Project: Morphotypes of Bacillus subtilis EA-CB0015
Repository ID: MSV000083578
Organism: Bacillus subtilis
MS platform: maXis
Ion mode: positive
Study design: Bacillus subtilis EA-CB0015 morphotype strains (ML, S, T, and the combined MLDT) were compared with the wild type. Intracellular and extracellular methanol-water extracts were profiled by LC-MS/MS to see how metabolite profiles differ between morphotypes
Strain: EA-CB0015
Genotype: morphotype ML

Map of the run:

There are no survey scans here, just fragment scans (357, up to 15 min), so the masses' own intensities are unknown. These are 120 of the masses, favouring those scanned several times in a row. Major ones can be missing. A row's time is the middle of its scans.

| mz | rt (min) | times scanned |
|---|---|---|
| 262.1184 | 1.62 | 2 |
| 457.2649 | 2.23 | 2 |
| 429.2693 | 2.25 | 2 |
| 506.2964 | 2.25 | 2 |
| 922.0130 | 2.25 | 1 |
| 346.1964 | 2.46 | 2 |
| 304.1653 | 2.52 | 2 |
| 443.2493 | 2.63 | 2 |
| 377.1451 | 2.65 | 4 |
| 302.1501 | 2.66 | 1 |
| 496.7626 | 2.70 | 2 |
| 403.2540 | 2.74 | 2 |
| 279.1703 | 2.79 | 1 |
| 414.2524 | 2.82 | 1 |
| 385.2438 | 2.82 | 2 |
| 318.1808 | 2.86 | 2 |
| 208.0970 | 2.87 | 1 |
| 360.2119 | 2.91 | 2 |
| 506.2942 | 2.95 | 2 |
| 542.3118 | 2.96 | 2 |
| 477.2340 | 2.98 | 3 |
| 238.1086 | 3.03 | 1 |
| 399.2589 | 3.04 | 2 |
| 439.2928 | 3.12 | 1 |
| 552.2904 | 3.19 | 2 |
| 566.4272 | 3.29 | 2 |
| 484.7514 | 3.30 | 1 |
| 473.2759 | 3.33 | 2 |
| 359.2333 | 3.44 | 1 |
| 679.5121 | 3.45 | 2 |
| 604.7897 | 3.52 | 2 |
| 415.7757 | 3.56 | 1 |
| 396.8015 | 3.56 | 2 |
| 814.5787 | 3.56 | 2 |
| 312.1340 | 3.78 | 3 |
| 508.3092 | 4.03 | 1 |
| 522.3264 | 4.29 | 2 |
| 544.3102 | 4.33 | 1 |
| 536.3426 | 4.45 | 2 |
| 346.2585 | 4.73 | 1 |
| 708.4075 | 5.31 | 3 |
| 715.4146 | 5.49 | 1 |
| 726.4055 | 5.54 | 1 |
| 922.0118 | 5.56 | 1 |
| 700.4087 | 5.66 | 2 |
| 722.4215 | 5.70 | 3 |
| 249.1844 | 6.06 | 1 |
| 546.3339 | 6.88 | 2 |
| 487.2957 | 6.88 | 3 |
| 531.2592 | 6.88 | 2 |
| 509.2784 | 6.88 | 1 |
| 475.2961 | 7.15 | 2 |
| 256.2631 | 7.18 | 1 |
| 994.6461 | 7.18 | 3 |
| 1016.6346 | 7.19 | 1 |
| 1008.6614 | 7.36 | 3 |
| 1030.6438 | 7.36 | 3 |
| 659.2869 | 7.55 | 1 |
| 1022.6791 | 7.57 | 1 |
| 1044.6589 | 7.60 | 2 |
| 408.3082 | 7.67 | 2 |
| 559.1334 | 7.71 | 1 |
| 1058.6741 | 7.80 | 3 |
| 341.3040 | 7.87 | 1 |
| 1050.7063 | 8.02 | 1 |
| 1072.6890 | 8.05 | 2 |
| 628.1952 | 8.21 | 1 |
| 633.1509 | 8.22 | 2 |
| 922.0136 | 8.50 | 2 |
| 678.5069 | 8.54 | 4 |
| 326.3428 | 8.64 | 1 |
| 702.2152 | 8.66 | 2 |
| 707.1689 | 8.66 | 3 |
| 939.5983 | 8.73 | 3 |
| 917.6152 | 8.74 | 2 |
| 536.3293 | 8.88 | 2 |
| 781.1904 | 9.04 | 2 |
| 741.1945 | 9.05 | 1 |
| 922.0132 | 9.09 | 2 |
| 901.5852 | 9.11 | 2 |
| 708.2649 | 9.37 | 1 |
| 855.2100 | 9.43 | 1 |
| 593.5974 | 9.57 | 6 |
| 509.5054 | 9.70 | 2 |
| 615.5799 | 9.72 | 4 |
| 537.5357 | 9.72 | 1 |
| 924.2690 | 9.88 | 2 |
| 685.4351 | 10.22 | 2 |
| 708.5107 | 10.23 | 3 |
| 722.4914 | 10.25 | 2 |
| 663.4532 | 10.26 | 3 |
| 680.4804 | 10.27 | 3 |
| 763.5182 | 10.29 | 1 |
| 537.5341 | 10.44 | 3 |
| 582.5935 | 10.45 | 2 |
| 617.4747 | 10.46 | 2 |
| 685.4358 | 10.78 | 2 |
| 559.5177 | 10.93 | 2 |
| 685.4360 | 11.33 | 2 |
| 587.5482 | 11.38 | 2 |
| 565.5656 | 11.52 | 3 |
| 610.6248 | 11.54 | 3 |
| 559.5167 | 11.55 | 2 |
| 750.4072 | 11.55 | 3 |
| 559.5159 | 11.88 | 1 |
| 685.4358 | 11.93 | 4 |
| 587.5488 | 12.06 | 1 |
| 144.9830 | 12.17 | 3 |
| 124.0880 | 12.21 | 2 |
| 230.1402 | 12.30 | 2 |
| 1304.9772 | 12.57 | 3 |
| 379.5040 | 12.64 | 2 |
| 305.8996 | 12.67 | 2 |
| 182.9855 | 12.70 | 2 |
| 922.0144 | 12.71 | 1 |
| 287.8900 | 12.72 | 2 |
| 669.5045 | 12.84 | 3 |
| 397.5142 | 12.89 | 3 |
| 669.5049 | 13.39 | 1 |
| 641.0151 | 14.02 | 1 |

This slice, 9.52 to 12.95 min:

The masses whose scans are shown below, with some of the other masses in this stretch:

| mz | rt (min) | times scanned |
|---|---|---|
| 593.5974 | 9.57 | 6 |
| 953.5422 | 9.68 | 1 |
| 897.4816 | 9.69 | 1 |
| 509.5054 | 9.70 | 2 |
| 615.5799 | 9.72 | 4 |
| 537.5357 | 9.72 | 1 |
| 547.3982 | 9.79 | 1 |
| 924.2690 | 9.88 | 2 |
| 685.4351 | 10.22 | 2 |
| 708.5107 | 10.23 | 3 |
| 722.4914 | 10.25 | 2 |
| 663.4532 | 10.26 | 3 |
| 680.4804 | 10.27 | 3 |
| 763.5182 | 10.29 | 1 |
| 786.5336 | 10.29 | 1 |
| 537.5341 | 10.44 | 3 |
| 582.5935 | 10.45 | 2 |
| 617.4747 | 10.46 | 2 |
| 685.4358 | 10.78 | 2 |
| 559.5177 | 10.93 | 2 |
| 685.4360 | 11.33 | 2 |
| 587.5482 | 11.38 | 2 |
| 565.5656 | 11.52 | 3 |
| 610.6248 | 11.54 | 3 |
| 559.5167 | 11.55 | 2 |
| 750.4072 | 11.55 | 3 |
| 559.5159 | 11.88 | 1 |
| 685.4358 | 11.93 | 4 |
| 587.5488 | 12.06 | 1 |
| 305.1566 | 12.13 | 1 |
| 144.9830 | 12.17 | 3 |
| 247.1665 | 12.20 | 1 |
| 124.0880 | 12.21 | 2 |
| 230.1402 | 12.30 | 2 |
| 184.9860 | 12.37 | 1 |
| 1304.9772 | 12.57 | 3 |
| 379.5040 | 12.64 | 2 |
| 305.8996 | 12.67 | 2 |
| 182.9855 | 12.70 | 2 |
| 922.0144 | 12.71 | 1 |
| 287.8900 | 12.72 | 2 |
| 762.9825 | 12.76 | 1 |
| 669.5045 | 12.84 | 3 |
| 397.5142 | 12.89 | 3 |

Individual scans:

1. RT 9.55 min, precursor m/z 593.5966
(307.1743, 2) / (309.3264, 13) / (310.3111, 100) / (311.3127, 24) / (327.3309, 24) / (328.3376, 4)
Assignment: C38H77N2O2+; most likely C38H76N2O2 as [M+H]+. No structure assigned. A better scan would help confirm this. Estimated probability 0.71.
Fragment ions: m/z 309.3264 C20H41N2+; m/z 310.3111 C20H40NO+
Chance of each structure for C38H76N2O2 [M+H]+: CCCCCCCCCCCCCCCCCC(=O)NCCNC(=O)CCCCCCCCCCCCCCCCC (0.39); CC(C)CCCCCCCCCCCCCCC(=O)NCCNC(=O)CCCCCCCCCCCCCCC(C)C (0.04); other (0.57)

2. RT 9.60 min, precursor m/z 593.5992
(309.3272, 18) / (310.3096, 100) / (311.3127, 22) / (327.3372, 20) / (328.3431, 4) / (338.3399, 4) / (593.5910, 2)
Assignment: [M+H]+ of C38H76N2O2; probably CCCCCCCCCCCCCCCCCC(=O)NCCNC(=O)CCCCCCCCCCCCCCCCC or a near isomer. Estimated probability 0.75.
Fragment ions: m/z 309.3272 C20H41N2+; m/z 310.3096 C20H40NO+; m/z 327.3372 C20H43N2O+

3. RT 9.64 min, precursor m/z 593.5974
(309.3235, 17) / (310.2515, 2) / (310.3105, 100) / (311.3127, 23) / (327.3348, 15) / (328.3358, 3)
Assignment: C38H77N2O2+; most likely C38H76N2O2 as [M+H]+. No structure assigned. A better scan would help confirm this. Estimated probability 0.70.
Fragment ions: m/z 310.3105 C20H40NO+
Chance of each structure for C38H76N2O2 [M+H]+: CCCCCCCCCCCCCCCCCC(=O)NCCNC(=O)CCCCCCCCCCCCCCCCC (0.34); CC(C)CCCCCCCCCCCCCCC(=O)NCCNC(=O)CCCCCCCCCCCCCCC(C)C (0.03); other (0.63)

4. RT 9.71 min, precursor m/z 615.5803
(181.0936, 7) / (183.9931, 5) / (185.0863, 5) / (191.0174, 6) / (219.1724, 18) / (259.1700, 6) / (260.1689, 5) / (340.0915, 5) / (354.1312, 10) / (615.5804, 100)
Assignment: Ion formula C38H76N2NaO2+; adduct and structure open. Another ion of the same compound would help confirm this.

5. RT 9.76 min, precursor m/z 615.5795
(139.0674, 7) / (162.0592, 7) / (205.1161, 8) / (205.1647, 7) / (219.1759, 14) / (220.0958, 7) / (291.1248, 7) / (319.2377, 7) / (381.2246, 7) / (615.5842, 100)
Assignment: Ion formula C38H76N2NaO2+; adduct and structure open. Another ion of the same compound would help confirm this.

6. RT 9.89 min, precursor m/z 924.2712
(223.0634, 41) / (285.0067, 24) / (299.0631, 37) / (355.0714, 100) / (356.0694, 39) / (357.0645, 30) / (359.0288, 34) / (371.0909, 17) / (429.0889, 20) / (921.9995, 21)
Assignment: Likely siloxane background ion. A better scan would help confirm this. Estimated probability 0.93.

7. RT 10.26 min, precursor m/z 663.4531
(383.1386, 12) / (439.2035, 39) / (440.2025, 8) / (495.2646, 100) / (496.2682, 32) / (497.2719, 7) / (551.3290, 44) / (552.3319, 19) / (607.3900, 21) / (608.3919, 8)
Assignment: Tris(2,4-di-tert-butylphenyl)phosphate, C42H63O4P, [M+H]+, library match (level 2). SMILES CC(C)(C)c1ccc(OP(=O)(Oc2ccc(C(C)(C)C)cc2C(C)(C)C)Oc2ccc(C(C)(C)C)cc2C(C)(C)C)c(C(C)(C)C)c1.
Fragment ions: m/z 383.1386 C22H24O4P+; m/z 439.2035 C26H32O4P+; m/z 495.2646 C30H40O4P+; m/z 551.3290 C34H48O4P+; m/z 607.3900 C38H56O4P+ (C4H8 lost)

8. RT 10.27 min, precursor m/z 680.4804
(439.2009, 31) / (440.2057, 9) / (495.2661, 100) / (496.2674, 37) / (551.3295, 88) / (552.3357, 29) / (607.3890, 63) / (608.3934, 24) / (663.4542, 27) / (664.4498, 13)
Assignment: Appears at about the same time as scan 7, and together they fit one molecule, C42H63O4P, as [M+H]+ there and [M+NH4]+ here. That would make the ion C42H67NO4P+.
Fragment ions: m/z 439.2009 C26H32O4P+; m/z 495.2661 C30H40O4P+; m/z 551.3295 C34H48O4P+; m/z 607.3890 C38H56O4P+ (C4H11N lost); m/z 663.4542 C42H64O4P+ (NH3 lost); m/z 664.4498 C41H63NO4P+ (CH4 lost)

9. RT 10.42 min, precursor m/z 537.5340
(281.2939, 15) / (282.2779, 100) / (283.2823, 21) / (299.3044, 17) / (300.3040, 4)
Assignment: Tentatively N-[2-(hexadecanoylamino)ethyl]hexadecanamide, CCCCCCCCCCCCCCCC(=O)NCCNC(=O)CCCCCCCCCCCCCCC or a related isomer (C34H68N2O2, [M+H]+). Estimated probability 0.68.
Fragment ions: m/z 281.2939 C18H37N2+; m/z 282.2779 C18H36NO+; m/z 299.3044 C18H39N2O+

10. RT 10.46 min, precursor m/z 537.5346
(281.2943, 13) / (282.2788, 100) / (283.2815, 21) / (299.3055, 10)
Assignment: Tentatively N-[2-(hexadecanoylamino)ethyl]hexadecanamide, CCCCCCCCCCCCCCCC(=O)NCCNC(=O)CCCCCCCCCCCCCCC or a related isomer (C34H68N2O2, [M+H]+). Estimated probability 0.68.
Fragment ions: m/z 281.2943 C18H37N2+; m/z 282.2788 C18H36NO+; m/z 299.3055 C18H39N2O+

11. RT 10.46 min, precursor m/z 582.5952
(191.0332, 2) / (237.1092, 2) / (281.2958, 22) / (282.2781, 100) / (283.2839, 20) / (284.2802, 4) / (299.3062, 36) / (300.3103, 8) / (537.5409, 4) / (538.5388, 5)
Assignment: Tentatively N-[2-(hexadecanoylamino)ethyl]octadecanamide, CCCCCCCCCCCCCCCCCC(=O)NCCNC(=O)CCCCCCCCCCCCCCC or a related isomer (C36H72N2O2, [M+NH4]+). Estimated probability 0.70.
Fragment ions: m/z 281.2958 C18H37N2+; m/z 282.2781 C18H36NO+; m/z 299.3062 C18H39N2O+; m/z 537.5409 C34H69N2O2+ (C2H7N lost)

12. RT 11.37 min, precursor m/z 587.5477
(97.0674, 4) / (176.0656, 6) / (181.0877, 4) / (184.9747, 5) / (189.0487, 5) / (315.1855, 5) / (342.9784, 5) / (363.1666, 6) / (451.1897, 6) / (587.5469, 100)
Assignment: Ion formula probably C36H72N2NaO2+. Another ion of the same compound would help confirm this.

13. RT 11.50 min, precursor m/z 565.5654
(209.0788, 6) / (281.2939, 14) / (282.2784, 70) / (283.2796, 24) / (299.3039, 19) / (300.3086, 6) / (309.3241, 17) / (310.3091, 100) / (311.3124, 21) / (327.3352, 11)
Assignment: [M+H]+ of C36H72N2O2; probably N-[2-(hexadecanoylamino)ethyl]octadecanamide, CCCCCCCCCCCCCCCCCC(=O)NCCNC(=O)CCCCCCCCCCCCCCC or a near isomer. Estimated probability 0.72.
Fragment ions: m/z 281.2939 C18H37N2+; m/z 282.2784 C18H36NO+; m/z 299.3039 C18H39N2O+; m/z 310.3091 C20H40NO+; m/z 327.3352 C20H43N2O+

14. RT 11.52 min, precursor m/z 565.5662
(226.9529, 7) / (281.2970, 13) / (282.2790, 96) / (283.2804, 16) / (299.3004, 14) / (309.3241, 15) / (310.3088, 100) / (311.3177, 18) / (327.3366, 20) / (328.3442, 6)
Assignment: [M+H]+ of C36H72N2O2; probably N-[2-(hexadecanoylamino)ethyl]octadecanamide, CCCCCCCCCCCCCCCCCC(=O)NCCNC(=O)CCCCCCCCCCCCCCC or a near isomer. Estimated probability 0.72.
Fragment ions: m/z 281.2970 C18H37N2+; m/z 282.2790 C18H36NO+; m/z 310.3088 C20H40NO+; m/z 327.3366 C20H43N2O+

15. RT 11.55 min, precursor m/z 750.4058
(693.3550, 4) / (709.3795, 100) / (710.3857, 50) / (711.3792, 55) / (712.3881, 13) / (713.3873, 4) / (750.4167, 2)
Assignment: Tentative formulas, best first: C39H60NO13+, score 0.18.

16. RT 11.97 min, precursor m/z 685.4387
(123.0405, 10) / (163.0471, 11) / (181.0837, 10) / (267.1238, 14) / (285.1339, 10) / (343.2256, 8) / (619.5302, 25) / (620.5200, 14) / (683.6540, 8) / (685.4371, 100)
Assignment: Ion formula probably C35H67NaO9P+. Another ion of the same compound would help confirm this. Estimated probability 0.54.
Fragment ions: m/z 181.0837 C8H14NaO3+; m/z 267.1238 C14H19O5+; m/z 685.4371 C35H67NaO9P+ (precursor)

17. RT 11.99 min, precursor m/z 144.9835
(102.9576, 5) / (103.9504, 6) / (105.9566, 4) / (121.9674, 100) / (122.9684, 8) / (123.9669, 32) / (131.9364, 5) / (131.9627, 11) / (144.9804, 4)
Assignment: Ion formula probably C5H2N2NaS+. The call may need more than this one scan. Some main peaks are unassigned, so the spectrum may be mixed.

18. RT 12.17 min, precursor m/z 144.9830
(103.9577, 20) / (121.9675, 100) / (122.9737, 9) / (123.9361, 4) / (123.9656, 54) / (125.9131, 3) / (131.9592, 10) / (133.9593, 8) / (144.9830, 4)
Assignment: Ion formula probably C5H2N2NaS+. The call may need more than this one scan. Some main peaks are unassigned, so the spectrum may be mixed.

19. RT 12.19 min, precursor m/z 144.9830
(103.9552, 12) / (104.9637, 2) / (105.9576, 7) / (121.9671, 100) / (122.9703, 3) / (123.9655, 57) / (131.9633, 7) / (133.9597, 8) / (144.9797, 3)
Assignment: Likely inorganic or metal-containing ion. Estimated probability 0.80.

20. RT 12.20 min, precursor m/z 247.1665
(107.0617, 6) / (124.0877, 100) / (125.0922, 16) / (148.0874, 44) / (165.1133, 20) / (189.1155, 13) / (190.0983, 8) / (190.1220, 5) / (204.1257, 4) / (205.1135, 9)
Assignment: Ion formula probably C12H19N6+. Estimated probability 0.74.
Fragment ions: m/z 107.0617 C6H7N2+; m/z 124.0877 C6H10N3+; m/z 148.0874 C8H10N3+ (C4H9N3 lost); m/z 165.1133 C8H13N4+ (C4H6N2 lost); m/z 189.1155 C10H13N4+ (C2H6N2 lost)

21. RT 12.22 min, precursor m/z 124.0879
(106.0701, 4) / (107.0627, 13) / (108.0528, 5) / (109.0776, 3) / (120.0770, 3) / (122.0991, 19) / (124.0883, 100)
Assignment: Ion formula probably C6H10N3+. A better scan would help confirm this.

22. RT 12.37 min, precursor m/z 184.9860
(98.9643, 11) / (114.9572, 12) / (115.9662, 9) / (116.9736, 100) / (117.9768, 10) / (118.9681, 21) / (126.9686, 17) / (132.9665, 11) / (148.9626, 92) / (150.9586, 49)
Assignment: Likely inorganic or metal-containing ion. Estimated probability 0.80.

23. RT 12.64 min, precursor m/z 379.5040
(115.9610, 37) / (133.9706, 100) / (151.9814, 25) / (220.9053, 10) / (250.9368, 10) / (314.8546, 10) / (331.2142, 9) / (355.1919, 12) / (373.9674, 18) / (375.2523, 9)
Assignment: Likely inorganic or metal-containing ion. A better scan would help confirm this. Estimated probability 0.78.

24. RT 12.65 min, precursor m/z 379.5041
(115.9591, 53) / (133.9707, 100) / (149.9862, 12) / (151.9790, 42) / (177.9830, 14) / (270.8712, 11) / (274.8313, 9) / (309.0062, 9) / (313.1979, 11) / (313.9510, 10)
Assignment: Likely inorganic or metal-containing ion. A better scan would help confirm this. Estimated probability 0.78.

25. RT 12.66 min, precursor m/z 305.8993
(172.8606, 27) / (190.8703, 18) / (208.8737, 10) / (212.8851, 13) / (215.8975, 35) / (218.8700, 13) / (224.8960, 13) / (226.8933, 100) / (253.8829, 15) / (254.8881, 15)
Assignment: Likely inorganic or metal-containing ion. A better scan would help confirm this. Estimated probability 0.78.

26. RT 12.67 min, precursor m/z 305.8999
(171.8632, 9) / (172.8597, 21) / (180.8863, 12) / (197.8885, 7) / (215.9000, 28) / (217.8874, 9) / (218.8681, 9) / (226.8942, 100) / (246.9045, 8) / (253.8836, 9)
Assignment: Likely inorganic or metal-containing ion. A better scan would help confirm this. Estimated probability 0.78.

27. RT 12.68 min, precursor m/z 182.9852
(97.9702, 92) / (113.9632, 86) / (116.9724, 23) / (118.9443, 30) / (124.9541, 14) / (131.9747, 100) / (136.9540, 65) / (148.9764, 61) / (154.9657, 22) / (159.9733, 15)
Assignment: Likely inorganic or metal-containing ion. Estimated probability 0.80.

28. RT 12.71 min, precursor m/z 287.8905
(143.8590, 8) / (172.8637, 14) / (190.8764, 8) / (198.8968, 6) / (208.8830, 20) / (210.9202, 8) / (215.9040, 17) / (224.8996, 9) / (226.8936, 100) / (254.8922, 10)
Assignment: Likely inorganic or metal-containing ion. Estimated probability 0.80.

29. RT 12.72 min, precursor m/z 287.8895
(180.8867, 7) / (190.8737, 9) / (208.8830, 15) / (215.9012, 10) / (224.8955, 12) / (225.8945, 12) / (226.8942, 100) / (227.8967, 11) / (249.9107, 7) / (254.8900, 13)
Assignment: Likely inorganic or metal-containing ion. A better scan would help confirm this. Estimated probability 0.78.

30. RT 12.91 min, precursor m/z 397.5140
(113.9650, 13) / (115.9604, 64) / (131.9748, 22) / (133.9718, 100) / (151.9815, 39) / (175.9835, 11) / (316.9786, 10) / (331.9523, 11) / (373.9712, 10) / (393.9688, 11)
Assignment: Likely inorganic or metal-containing ion. Estimated probability 0.80.

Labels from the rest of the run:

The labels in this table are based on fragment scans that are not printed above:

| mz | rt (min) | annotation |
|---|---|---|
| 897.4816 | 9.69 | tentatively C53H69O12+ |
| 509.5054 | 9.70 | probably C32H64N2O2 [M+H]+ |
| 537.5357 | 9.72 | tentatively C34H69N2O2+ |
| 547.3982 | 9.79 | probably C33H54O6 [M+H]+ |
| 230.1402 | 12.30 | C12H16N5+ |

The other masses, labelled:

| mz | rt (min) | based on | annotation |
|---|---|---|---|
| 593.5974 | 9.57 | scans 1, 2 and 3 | likely CCCCCCCCCCCCCCCCCC(=O)NCCNC(=O)CCCCCCCCCCCCCCCCC or an isomer, C38H76N2O2 [M+H]+, usually a lab contaminant |
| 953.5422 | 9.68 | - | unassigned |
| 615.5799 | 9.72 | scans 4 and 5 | probably C38H76N2NaO2+ |
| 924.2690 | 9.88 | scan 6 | probably a siloxane background ion |
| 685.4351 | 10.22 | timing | probably [M+Na]+ of the molecule that gives 663.4532 (putatively Tris(2,4-di-tert-butylphenyl)phosphate), usually a lab contaminant |
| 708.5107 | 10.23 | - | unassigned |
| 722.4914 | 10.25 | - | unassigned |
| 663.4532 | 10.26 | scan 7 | putatively Tris(2,4-di-tert-butylphenyl)phosphate, C42H63O4P [M+H]+, usually a lab contaminant |
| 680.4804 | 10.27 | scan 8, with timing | probably [M+NH4]+ of the molecule that gives 663.4532 (putatively Tris(2,4-di-tert-butylphenyl)phosphate), usually a lab contaminant |
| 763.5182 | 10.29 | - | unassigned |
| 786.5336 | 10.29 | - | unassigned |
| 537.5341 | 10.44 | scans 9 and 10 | tentatively N-[2-(hexadecanoylamino)ethyl]hexadecanamide or an isomer, C34H68N2O2 [M+H]+, usually a lab contaminant |
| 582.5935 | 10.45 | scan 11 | tentatively N-[2-(hexadecanoylamino)ethyl]octadecanamide or an isomer, C36H72N2O2 [M+NH4]+, usually a lab contaminant |
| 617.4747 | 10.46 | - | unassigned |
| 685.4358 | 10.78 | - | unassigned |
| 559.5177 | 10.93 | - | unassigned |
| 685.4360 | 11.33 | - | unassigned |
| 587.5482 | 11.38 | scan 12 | tentatively C36H72N2NaO2+ |
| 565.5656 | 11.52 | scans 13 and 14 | likely N-[2-(hexadecanoylamino)ethyl]octadecanamide or an isomer, C36H72N2O2 [M+H]+, usually a lab contaminant |
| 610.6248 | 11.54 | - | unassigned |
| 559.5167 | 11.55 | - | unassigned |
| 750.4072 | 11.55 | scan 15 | unassigned |
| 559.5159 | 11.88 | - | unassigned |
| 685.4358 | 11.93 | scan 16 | tentatively C35H67NaO9P+ |
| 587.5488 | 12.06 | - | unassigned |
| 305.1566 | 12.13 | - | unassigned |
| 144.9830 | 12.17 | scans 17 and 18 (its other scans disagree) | tentatively C5H2N2NaS+ (the spectrum may be mixed) |
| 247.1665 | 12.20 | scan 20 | tentatively C12H19N6+ |
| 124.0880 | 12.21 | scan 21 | tentatively C6H10N3+ |
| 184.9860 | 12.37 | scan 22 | probably an inorganic or metal-containing ion |
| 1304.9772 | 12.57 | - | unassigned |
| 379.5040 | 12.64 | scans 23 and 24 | probably an inorganic or metal-containing ion |
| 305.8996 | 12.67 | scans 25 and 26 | probably an inorganic or metal-containing ion |
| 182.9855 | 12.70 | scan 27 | probably an inorganic or metal-containing ion |
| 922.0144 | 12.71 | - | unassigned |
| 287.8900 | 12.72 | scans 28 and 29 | probably an inorganic or metal-containing ion |
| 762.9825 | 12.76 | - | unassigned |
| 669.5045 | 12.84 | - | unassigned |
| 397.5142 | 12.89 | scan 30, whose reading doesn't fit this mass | unassigned |

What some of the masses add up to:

- At 10.26 min, 3 masses probably come from one molecule, putatively Tris(2,4-di-tert-butylphenyl)phosphate (C42H63O4P), usually a lab contaminant: 663.4532 [M+H]+, 685.4351 [M+Na]+ and 680.4804 [M+NH4]+.